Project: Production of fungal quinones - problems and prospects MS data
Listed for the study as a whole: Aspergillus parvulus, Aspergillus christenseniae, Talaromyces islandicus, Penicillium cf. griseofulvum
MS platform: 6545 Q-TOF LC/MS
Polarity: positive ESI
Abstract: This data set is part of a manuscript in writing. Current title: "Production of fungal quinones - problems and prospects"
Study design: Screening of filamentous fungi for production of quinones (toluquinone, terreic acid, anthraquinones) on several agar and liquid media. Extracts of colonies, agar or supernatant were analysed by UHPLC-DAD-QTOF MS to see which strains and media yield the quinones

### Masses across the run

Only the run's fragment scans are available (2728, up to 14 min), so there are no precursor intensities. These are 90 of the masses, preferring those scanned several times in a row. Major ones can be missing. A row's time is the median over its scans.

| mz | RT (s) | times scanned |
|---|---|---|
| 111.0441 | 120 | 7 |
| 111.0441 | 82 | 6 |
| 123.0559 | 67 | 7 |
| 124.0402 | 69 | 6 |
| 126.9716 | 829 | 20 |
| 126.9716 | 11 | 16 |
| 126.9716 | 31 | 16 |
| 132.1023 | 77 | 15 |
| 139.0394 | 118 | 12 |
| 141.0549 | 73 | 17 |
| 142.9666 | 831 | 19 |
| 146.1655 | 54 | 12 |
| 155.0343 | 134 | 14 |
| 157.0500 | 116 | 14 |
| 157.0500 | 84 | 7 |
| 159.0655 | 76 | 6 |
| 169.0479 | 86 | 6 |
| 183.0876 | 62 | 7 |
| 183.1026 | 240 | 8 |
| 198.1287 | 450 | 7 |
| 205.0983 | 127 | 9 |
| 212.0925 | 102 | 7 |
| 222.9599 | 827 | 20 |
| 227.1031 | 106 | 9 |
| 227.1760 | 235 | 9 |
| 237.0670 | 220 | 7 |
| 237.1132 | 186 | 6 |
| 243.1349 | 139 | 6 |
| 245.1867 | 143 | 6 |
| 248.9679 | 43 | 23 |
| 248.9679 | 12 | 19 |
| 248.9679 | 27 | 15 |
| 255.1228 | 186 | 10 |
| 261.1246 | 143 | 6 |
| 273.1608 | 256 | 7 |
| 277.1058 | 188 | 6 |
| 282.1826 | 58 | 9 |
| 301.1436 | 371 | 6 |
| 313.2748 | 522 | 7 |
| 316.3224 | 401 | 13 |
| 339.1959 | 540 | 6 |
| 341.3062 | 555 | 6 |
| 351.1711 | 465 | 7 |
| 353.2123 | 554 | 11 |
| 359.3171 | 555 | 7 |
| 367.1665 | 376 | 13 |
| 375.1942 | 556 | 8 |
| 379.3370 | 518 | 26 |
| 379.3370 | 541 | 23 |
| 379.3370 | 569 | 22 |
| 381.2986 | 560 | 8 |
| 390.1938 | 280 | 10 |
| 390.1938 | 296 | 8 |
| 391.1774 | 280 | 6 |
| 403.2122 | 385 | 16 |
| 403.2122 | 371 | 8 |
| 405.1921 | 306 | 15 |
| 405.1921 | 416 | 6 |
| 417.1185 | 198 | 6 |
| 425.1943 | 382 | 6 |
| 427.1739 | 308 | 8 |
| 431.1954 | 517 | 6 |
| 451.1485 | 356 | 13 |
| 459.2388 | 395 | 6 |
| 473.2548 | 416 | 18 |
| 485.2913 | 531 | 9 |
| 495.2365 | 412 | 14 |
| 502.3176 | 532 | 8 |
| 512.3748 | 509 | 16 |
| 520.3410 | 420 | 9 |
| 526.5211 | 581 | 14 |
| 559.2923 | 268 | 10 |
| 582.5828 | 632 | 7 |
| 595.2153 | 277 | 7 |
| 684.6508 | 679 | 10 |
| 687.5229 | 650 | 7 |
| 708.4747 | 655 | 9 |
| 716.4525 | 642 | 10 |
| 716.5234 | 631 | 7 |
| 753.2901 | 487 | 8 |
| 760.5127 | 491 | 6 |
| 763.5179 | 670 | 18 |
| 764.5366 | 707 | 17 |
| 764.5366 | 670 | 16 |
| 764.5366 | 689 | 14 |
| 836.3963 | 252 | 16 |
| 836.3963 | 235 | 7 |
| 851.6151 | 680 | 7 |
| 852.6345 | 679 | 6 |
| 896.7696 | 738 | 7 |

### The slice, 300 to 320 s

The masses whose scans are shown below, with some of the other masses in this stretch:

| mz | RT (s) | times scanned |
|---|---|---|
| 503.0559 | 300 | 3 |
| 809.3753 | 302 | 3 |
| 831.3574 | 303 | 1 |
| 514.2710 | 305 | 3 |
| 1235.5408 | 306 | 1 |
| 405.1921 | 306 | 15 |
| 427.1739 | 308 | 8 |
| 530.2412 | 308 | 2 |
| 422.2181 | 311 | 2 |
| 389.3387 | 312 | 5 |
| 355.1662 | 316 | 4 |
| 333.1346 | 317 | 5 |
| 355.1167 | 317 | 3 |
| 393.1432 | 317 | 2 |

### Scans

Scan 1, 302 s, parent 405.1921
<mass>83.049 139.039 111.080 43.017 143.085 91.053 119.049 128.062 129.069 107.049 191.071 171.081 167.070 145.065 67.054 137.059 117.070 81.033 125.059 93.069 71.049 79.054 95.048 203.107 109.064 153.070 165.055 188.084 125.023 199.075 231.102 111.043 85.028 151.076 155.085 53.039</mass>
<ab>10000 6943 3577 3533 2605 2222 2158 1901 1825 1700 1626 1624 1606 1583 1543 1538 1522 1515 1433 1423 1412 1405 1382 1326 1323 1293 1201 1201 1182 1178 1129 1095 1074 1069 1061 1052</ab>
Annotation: Level 2: Asteltoxin C | C22H28O7 | [M+H]+ | COc1cc(=O)oc(C=CC=CC=CC2OC3OC(C)C(C)(O)C3(C)C2O)c1C. Class: Furofurans.
Assigned peaks: 43.017 C2H3O+ | 53.039 C4H5+ | 67.054 C5H7+ | 71.049 C4H7O+ | 79.054 C6H7+ | 81.033 C5H5O+ | 83.049 C5H7O+ | 85.028 C4H5O2+ | 91.053 C7H7+ | 93.069 C7H9+ | 95.048 C6H7O+ | 107.049 C7H7O+ | 109.064 C7H9O+ | 111.080 C7H11O+ | 117.070 C9H9+ | 119.049 C8H7O+ | 125.059 C7H9O2+ | 128.062 C10H8+• | 129.069 C10H9+ | 139.039 C7H7O3+ | 143.085 C11H11+ | 145.065 C10H9O+ | 151.076 C9H11O2+ | 153.070 C12H9+ | 155.085 C12H11+ | 165.055 C9H9O3+ | 167.070 C9H11O3+ | 171.081 C12H11O+ | 188.084 C12H12O2+• | 191.071 C11H11O3+

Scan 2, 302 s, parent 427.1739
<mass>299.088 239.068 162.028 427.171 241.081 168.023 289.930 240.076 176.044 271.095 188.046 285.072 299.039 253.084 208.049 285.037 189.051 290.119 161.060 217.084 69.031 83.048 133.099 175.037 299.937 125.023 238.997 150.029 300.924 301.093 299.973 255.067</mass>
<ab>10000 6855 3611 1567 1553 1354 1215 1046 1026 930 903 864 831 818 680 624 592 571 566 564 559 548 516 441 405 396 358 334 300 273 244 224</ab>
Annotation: Elutes with scan 1, and together they fit one molecule, C22H28O7, as [M+H]+ there and [M+Na]+ here. [M+Na]+ of C22H28O7, probably Asteltoxin C, COc1cc(=O)oc(C=CC=CC=CC2OC3OC(C)C(C)(O)C3(C)C2O)c1C. (p = 0.79).
Candidates for C22H28O7 [M+Na]+, with the chance of each: Asteltoxin C, COc1cc(=O)oc(C=CC=CC=CC2OC3OC(C)C(C)(O)C3(C)C2O)c1C, p=0.79 | other, p=0.21
Assigned peaks: 69.031 C2H6NaO+ | 83.048 C5H7O+ | 161.060 C10H9O2+ | 162.028 C7H7NaO3+• | 175.037 C8H8NaO3+ | 176.044 C8H9NaO3+• | 189.051 C9H10NaO3+ | 239.068 C13H12NaO3+ | 241.081 C13H14NaO3+ | 271.095 C16H15O4+ | 285.037 C13H10NaO6+ | 285.072 C14H14NaO5+ | 427.171 C22H28NaO7+ precursor

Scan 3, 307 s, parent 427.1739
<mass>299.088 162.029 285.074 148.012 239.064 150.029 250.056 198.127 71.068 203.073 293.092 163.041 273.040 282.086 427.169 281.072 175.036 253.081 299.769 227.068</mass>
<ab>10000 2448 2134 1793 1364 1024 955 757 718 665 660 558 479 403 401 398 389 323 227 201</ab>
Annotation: Appears at about the same time as scan 1, and the two masses fit one molecule, C22H28O7, as [M+H]+ there and [M+Na]+ here. [M+Na]+ of C22H28O7; probably Asteltoxin C, COc1cc(=O)oc(C=CC=CC=CC2OC3OC(C)C(C)(O)C3(C)C2O)c1C or a near isomer. (p = 0.71).
Candidates for C22H28O7 [M+Na]+, with the chance of each: Asteltoxin C, COc1cc(=O)oc(C=CC=CC=CC2OC3OC(C)C(C)(O)C3(C)C2O)c1C, p=0.46 | other, p=0.54
Assigned peaks: 148.012 C6H5NaO3+• | 162.029 C7H7NaO3+• | 273.040 C14H9O6+ | 427.169 C22H28NaO7+ precursor

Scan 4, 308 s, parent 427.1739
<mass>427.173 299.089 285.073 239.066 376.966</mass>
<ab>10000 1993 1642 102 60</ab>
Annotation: Comes out with scan 1, and together they fit one molecule, C22H28O7, as [M+H]+ there and [M+Na]+ here. That would make the ion C22H28NaO7+.
Candidates for C22H28O7 [M+Na]+, with the chance of each: Asteltoxin C, COc1cc(=O)oc(C=CC=CC=CC2OC3OC(C)C(C)(O)C3(C)C2O)c1C, p=0.23 | other, p=0.77
Assigned peaks: 239.066 C13H12NaO3+ | 427.173 C22H28NaO7+ precursor

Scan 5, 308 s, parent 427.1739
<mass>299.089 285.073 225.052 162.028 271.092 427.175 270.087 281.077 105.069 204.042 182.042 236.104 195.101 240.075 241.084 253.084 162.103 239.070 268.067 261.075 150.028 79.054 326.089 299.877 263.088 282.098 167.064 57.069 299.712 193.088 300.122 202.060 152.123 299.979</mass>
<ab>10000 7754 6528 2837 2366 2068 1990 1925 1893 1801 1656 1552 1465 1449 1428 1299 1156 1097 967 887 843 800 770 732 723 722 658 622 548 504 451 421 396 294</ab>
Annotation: Comes out with scan 1, and together they fit one molecule, C22H28O7, as [M+H]+ there and [M+Na]+ here. The ion is then C22H28NaO7+.
Candidates for C22H28O7 [M+Na]+, with the chance of each: Asteltoxin C, COc1cc(=O)oc(C=CC=CC=CC2OC3OC(C)C(C)(O)C3(C)C2O)c1C, p=0.36 | other, p=0.64
Assigned peaks: 57.069 C4H9+ | 79.054 C6H7+ | 105.069 C8H9+ | 162.028 C7H7NaO3+• | 162.103 C11H14O+• | 195.101 C11H15O3+ | 204.042 C11H8O4+• | 236.104 C13H16O4+• | 239.070 C15H11O3+ | 240.075 C13H13NaO3+• | 261.075 C14H13O5+ | 263.088 C12H16NaO5+ | 271.092 C14H16NaO4+ | 281.077 C15H14NaO4+ | 427.175 C22H28NaO7+ precursor

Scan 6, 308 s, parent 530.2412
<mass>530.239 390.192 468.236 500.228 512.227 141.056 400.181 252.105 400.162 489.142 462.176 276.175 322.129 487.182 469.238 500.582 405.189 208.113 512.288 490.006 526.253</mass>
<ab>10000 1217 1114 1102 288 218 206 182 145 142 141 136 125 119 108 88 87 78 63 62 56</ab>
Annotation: Candidate ion formulas, none certain: C28H36NO9+ 0.82. The first would be C28H35NO9 as [M+H]+. Under C28H36NO9+: peaks explained: 512.227 C28H34NO8+, 500.228 C27H34NO8+, 468.236 C27H34NO6+, 462.176 C23H28NO9+, 405.189 C22H29O7+, 390.192 C21H28NO6+, 322.129 C16H20NO6+, 276.175 C20H22N+, 252.105 C9H18NO7+, 208.113 C15H14N+. Neutral losses: H2O to 512.227, CH2O to 500.228, C5H8 to 462.176.

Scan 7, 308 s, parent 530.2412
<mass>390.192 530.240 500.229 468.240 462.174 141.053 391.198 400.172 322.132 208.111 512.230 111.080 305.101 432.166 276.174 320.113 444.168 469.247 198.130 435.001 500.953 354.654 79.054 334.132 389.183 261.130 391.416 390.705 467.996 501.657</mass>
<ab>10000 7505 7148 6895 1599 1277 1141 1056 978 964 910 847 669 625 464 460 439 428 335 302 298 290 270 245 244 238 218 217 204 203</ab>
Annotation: Candidate ion formulas, none certain: C25H40NO9S+ 0.27. Neutral losses: CH2O to 500.229, C5H8 to 462.174.

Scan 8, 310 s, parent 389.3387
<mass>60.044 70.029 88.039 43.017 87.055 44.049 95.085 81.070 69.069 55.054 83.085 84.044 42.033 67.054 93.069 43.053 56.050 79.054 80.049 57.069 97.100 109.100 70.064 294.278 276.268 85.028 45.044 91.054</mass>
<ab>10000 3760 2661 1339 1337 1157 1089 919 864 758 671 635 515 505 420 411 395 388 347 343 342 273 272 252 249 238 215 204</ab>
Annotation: Likely formula C21H44N2O4 ([M+H]+, ion C21H45N2O4+). (p = 0.94).
Assigned peaks: 42.033 C2H4N+ | 43.017 C2H3O+ | 43.053 C3H7+ | 44.049 C2H6N+ | 55.054 C4H7+ | 60.044 C2H6NO+ | 67.054 C5H7+ | 69.069 C5H9+ | 70.029 C3H4NO+ | 81.070 C6H9+ | 83.085 C6H11+ | 84.044 C4H6NO+ | 87.055 C3H7N2O+ | 88.039 C3H6NO2+ | 93.069 C7H9+ | 95.085 C7H11+

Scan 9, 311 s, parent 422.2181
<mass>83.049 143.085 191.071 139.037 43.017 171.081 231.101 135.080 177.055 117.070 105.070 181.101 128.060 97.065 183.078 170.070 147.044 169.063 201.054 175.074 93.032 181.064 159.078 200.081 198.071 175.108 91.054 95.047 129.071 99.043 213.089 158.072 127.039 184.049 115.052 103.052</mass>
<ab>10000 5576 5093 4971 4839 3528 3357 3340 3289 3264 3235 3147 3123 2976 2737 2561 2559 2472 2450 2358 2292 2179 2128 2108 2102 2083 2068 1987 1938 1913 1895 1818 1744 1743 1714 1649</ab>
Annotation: [M+NH4]+ of C22H28O7; probably Asteltoxin C, COc1cc(=O)oc(C=CC=CC=CC2OC3OC(C)C(C)(O)C3(C)C2O)c1C or a near isomer. (p = 0.77).
Candidates for C22H28O7 [M+NH4]+, with the chance of each: Asteltoxin C, COc1cc(=O)oc(C=CC=CC=CC2OC3OC(C)C(C)(O)C3(C)C2O)c1C, p=0.46 | COc1cc(C=CC=CC=CC2(C)OC3(C)C(C)OC(C)(C2O)C3O)oc(=O)c1, p=0.10 | COc1cc(=O)oc(C=CC=CC=CC2OC3(C)C(C)OC(C)(C2O)C3O)c1C, p=0.04 | other, p=0.40
Assigned peaks: 43.017 C2H3O+ | 83.049 C5H7O+ | 91.054 C7H7+ | 93.032 C6H5O+ | 97.065 C6H9O+ | 99.043 C5H7O2+ | 105.070 C8H9+ | 117.070 C9H9+ | 127.039 C6H7O3+ | 135.080 C9H11O+ | 143.085 C11H11+ | 147.044 C9H7O2+ | 158.072 C11H10O+• | 169.063 C12H9O+ | 175.074 C11H11O2+ | 177.055 C10H9O3+ | 181.064 C13H9O+ | 181.101 C14H13+ | 183.078 C13H11O+ | 191.071 C11H11O3+ | 201.054 C12H9O3+ | 213.089 C14H13O2+ | 231.101 C14H15O3+

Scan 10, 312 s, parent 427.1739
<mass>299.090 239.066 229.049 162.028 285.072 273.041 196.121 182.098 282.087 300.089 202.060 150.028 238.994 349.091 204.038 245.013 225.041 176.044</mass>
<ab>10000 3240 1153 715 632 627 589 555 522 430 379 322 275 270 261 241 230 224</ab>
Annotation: Appears at about the same time as scan 1, and together they fit one molecule, C22H28O7, as [M+H]+ there and [M+Na]+ here. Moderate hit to Asteltoxin C, COc1cc(=O)oc(C=CC=CC=CC2OC3OC(C)C(C)(O)C3(C)C2O)c1C; C22H28O7 as [M+Na]+. The formula is firmer than the structure. Belongs to Organoheterocyclic compounds / Furofurans.
Assigned peaks: 239.066 C13H12NaO3+

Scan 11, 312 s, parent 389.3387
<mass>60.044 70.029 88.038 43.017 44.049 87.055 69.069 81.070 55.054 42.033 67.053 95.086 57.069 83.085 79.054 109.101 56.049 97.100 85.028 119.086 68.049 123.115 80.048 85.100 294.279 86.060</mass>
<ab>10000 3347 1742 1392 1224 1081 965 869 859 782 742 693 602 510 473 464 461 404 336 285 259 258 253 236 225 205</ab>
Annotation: Likely formula C21H44N2O4 ([M+H]+, ion C21H45N2O4+). (p = 0.93).
Assigned peaks: 42.033 C2H4N+ | 43.017 C2H3O+ | 44.049 C2H6N+ | 55.054 C4H7+ | 56.049 C3H6N+ | 57.069 C4H9+ | 60.044 C2H6NO+ | 67.053 C5H7+ | 69.069 C5H9+ | 70.029 C3H4NO+ | 79.054 C6H7+ | 81.070 C6H9+ | 83.085 C6H11+ | 87.055 C3H7N2O+ | 88.038 C3H6NO2+ | 95.086 C7H11+ | 97.100 C7H13+ | 109.101 C8H13+

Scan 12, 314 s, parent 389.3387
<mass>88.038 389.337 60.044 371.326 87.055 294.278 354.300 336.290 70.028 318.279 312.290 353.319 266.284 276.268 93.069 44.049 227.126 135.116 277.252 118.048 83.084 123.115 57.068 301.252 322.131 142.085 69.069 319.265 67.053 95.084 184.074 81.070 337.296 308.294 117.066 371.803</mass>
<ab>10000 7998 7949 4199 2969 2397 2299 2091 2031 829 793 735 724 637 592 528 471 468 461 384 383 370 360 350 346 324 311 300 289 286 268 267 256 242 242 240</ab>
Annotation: Likely formula C21H44N2O4 ([M+H]+, ion C21H45N2O4+). (p = 0.83).
Assigned peaks: 44.049 C2H6N+ | 60.044 C2H6NO+ | 70.028 C3H4NO+ | 87.055 C3H7N2O+ | 88.038 C3H6NO2+ | 93.069 C7H9+ | 135.116 C10H15+ | 266.284 C18H36N+ | 276.268 C19H34N+ | 277.252 C19H33O+ | 294.278 C19H36NO+ | 312.290 C19H38NO2+ (C2H7NO2 lost) | 318.279 C21H36NO+ | 336.290 C21H38NO2+ (2 H2O + NH3 lost) | 354.300 C21H40NO3+ (H2O + NH3 lost) | 371.326 C21H43N2O3+ (H2O lost) | 389.337 C21H45N2O4+ precursor

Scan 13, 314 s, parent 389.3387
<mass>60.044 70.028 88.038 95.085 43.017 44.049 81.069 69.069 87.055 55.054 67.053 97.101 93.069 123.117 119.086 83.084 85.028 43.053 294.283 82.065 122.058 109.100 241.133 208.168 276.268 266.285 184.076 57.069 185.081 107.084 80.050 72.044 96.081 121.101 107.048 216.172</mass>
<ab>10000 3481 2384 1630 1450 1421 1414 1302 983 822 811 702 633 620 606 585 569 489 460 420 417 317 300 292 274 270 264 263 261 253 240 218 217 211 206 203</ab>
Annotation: Likely formula C21H44N2O4 ([M+H]+, ion C21H45N2O4+). (p = 0.92).
Assigned peaks: 43.017 C2H3O+ | 43.053 C3H7+ | 44.049 C2H6N+ | 55.054 C4H7+ | 60.044 C2H6NO+ | 67.053 C5H7+ | 69.069 C5H9+ | 70.028 C3H4NO+ | 81.069 C6H9+ | 82.065 C5H8N+ | 83.084 C6H11+ | 85.028 C4H5O2+ | 87.055 C3H7N2O+ | 88.038 C3H6NO2+ | 93.069 C7H9+ | 95.085 C7H11+ | 97.101 C7H13+ | 119.086 C9H11+ | 123.117 C9H15+

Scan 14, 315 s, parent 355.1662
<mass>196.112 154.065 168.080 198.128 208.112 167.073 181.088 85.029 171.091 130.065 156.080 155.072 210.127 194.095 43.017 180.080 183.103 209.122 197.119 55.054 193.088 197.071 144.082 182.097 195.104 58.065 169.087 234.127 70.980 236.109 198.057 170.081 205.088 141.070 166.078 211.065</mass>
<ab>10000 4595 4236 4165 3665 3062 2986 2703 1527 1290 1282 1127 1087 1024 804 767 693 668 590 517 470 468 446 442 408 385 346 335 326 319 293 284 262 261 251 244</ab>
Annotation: Likely formula C20H22N2O4 ([M+H]+, ion C20H23N2O4+). (p = 0.97).
Assigned peaks: 43.017 C2H3O+ | 55.054 C4H7+ | 85.029 C4H5O2+ | 130.065 C9H8N+ | 154.065 C11H8N+ | 155.072 C11H9N+• | 156.080 C11H10N+ | 167.073 C12H9N+• | 168.080 C12H10N+ | 171.091 C11H11N2+ | 180.080 C13H10N+ | 181.088 C13H11N+• | 194.095 C14H12N+ | 196.112 C14H14N+ | 197.071 C12H9N2O+ | 198.128 C14H16N+ | 208.112 C15H14N+ | 210.127 C15H16N+

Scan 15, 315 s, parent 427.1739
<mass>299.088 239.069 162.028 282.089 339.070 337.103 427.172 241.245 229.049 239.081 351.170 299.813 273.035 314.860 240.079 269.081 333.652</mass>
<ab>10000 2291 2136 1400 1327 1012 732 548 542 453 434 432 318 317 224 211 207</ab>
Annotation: This mass peaks at the same time as that of scan 1, and the two masses fit one molecule, C22H28O7, as [M+H]+ there and [M+Na]+ here. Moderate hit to Asteltoxin C, COc1cc(=O)oc(C=CC=CC=CC2OC3OC(C)C(C)(O)C3(C)C2O)c1C; C22H28O7 as [M+Na]+. The formula is firmer than the structure. (Organoheterocyclic compounds > Furofurans).
Assigned peaks: 162.028 C7H7NaO3+• | 427.172 C22H28NaO7+ precursor

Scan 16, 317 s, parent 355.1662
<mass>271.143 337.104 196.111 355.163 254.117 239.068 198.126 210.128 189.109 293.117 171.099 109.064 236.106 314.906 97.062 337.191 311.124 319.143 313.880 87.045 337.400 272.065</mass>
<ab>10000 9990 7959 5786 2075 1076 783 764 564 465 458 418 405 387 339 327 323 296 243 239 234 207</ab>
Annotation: Likely formula C20H22N2O4 ([M+H]+, ion C20H23N2O4+). (p = 0.92).
Assigned peaks: 109.064 C7H9O+ | 196.111 C14H14N+ | 198.126 C14H16N+ | 210.128 C15H16N+ | 236.106 C16H14NO+ | 239.068 C15H11O3+ | 254.117 C16H16NO2+ | 271.143 C16H19N2O2+ (C4H4O2 lost) | 293.117 C19H17O3+ (CH6N2O lost) | 355.163 C20H23N2O4+ precursor

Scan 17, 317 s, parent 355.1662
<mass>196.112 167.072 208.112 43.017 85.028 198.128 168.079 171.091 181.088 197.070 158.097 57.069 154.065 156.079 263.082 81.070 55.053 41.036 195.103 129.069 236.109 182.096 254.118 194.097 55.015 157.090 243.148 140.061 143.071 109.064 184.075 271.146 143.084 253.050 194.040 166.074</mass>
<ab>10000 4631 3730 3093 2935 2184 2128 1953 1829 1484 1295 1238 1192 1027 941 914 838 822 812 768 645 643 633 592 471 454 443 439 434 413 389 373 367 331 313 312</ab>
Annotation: Likely formula C20H22N2O4 ([M+H]+, ion C20H23N2O4+). (p = 0.94).
Assigned peaks: 43.017 C2H3O+ | 55.053 C4H7+ | 57.069 C4H9+ | 81.070 C6H9+ | 85.028 C4H5O2+ | 109.064 C7H9O+ | 129.069 C10H9+ | 154.065 C11H8N+ | 156.079 C11H10N+ | 158.097 C11H12N+ | 167.072 C12H9N+• | 168.079 C12H10N+ | 171.091 C11H11N2+ | 181.088 C13H11N+• | 182.096 C13H12N+ | 196.112 C14H14N+ | 197.070 C12H9N2O+ | 198.128 C14H16N+ | 208.112 C15H14N+ | 243.148 C15H19N2O+ | 254.118 C16H16NO2+

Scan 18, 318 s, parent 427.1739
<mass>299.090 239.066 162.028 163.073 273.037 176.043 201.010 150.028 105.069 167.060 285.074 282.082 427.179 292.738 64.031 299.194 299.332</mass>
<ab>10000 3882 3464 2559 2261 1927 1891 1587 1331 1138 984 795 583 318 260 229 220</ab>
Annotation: This mass peaks at the same time as that of scan 1, and the two masses fit one molecule, C22H28O7, as [M+H]+ there and [M+Na]+ here. [M+Na]+ of C22H28O7, probably Asteltoxin C, COc1cc(=O)oc(C=CC=CC=CC2OC3OC(C)C(C)(O)C3(C)C2O)c1C. (p = 0.75). Likely class: Furofurans.
Candidates for C22H28O7 [M+Na]+, with the chance of each: Asteltoxin C, COc1cc(=O)oc(C=CC=CC=CC2OC3OC(C)C(C)(O)C3(C)C2O)c1C, p=0.75 | other, p=0.25
Assigned peaks: 105.069 C8H9+ | 162.028 C7H7NaO3+• | 163.073 C8H12NaO2+ | 176.043 C8H9NaO3+• | 239.066 C13H12NaO3+

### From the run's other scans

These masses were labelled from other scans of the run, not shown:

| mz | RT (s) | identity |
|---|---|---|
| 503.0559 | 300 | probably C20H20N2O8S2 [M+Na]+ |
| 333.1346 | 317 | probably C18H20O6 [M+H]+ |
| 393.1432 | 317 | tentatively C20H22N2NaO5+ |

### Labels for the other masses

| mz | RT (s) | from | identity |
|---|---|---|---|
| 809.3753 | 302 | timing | probably [2M+H]+ of the molecule that gives 405.1921 (putatively Asteltoxin C) |
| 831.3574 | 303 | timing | probably [2M+Na]+ of the molecule that gives 405.1921 (putatively Asteltoxin C) |
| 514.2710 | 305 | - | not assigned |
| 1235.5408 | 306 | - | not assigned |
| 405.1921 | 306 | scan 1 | putatively Asteltoxin C, C22H28O7 [M+H]+ |
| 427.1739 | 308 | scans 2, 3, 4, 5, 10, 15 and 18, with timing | probably [M+Na]+ of the molecule that gives 405.1921 (putatively Asteltoxin C) |
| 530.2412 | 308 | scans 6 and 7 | not assigned |
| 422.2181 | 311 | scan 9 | likely Asteltoxin C or an isomer, C22H28O7 [M+NH4]+ |
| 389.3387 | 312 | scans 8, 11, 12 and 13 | probably C21H44N2O4 [M+H]+ |
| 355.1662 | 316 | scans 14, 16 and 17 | probably C20H22N2O4 [M+H]+ |
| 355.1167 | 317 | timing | probably [M+Na]+ of the molecule that gives 333.1346 (C18H20O6) |

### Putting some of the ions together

- At 306 s, 4 masses probably come from one molecule, putatively Asteltoxin C (C22H28O7): 405.1921 [M+H]+, 427.1739 [M+Na]+, 809.3753 [2M+H]+ and 831.3574 [2M+Na]+.
- At 317 s, 2 masses probably come from one molecule, C18H20O6: 333.1346 [M+H]+ and 355.1167 [M+Na]+.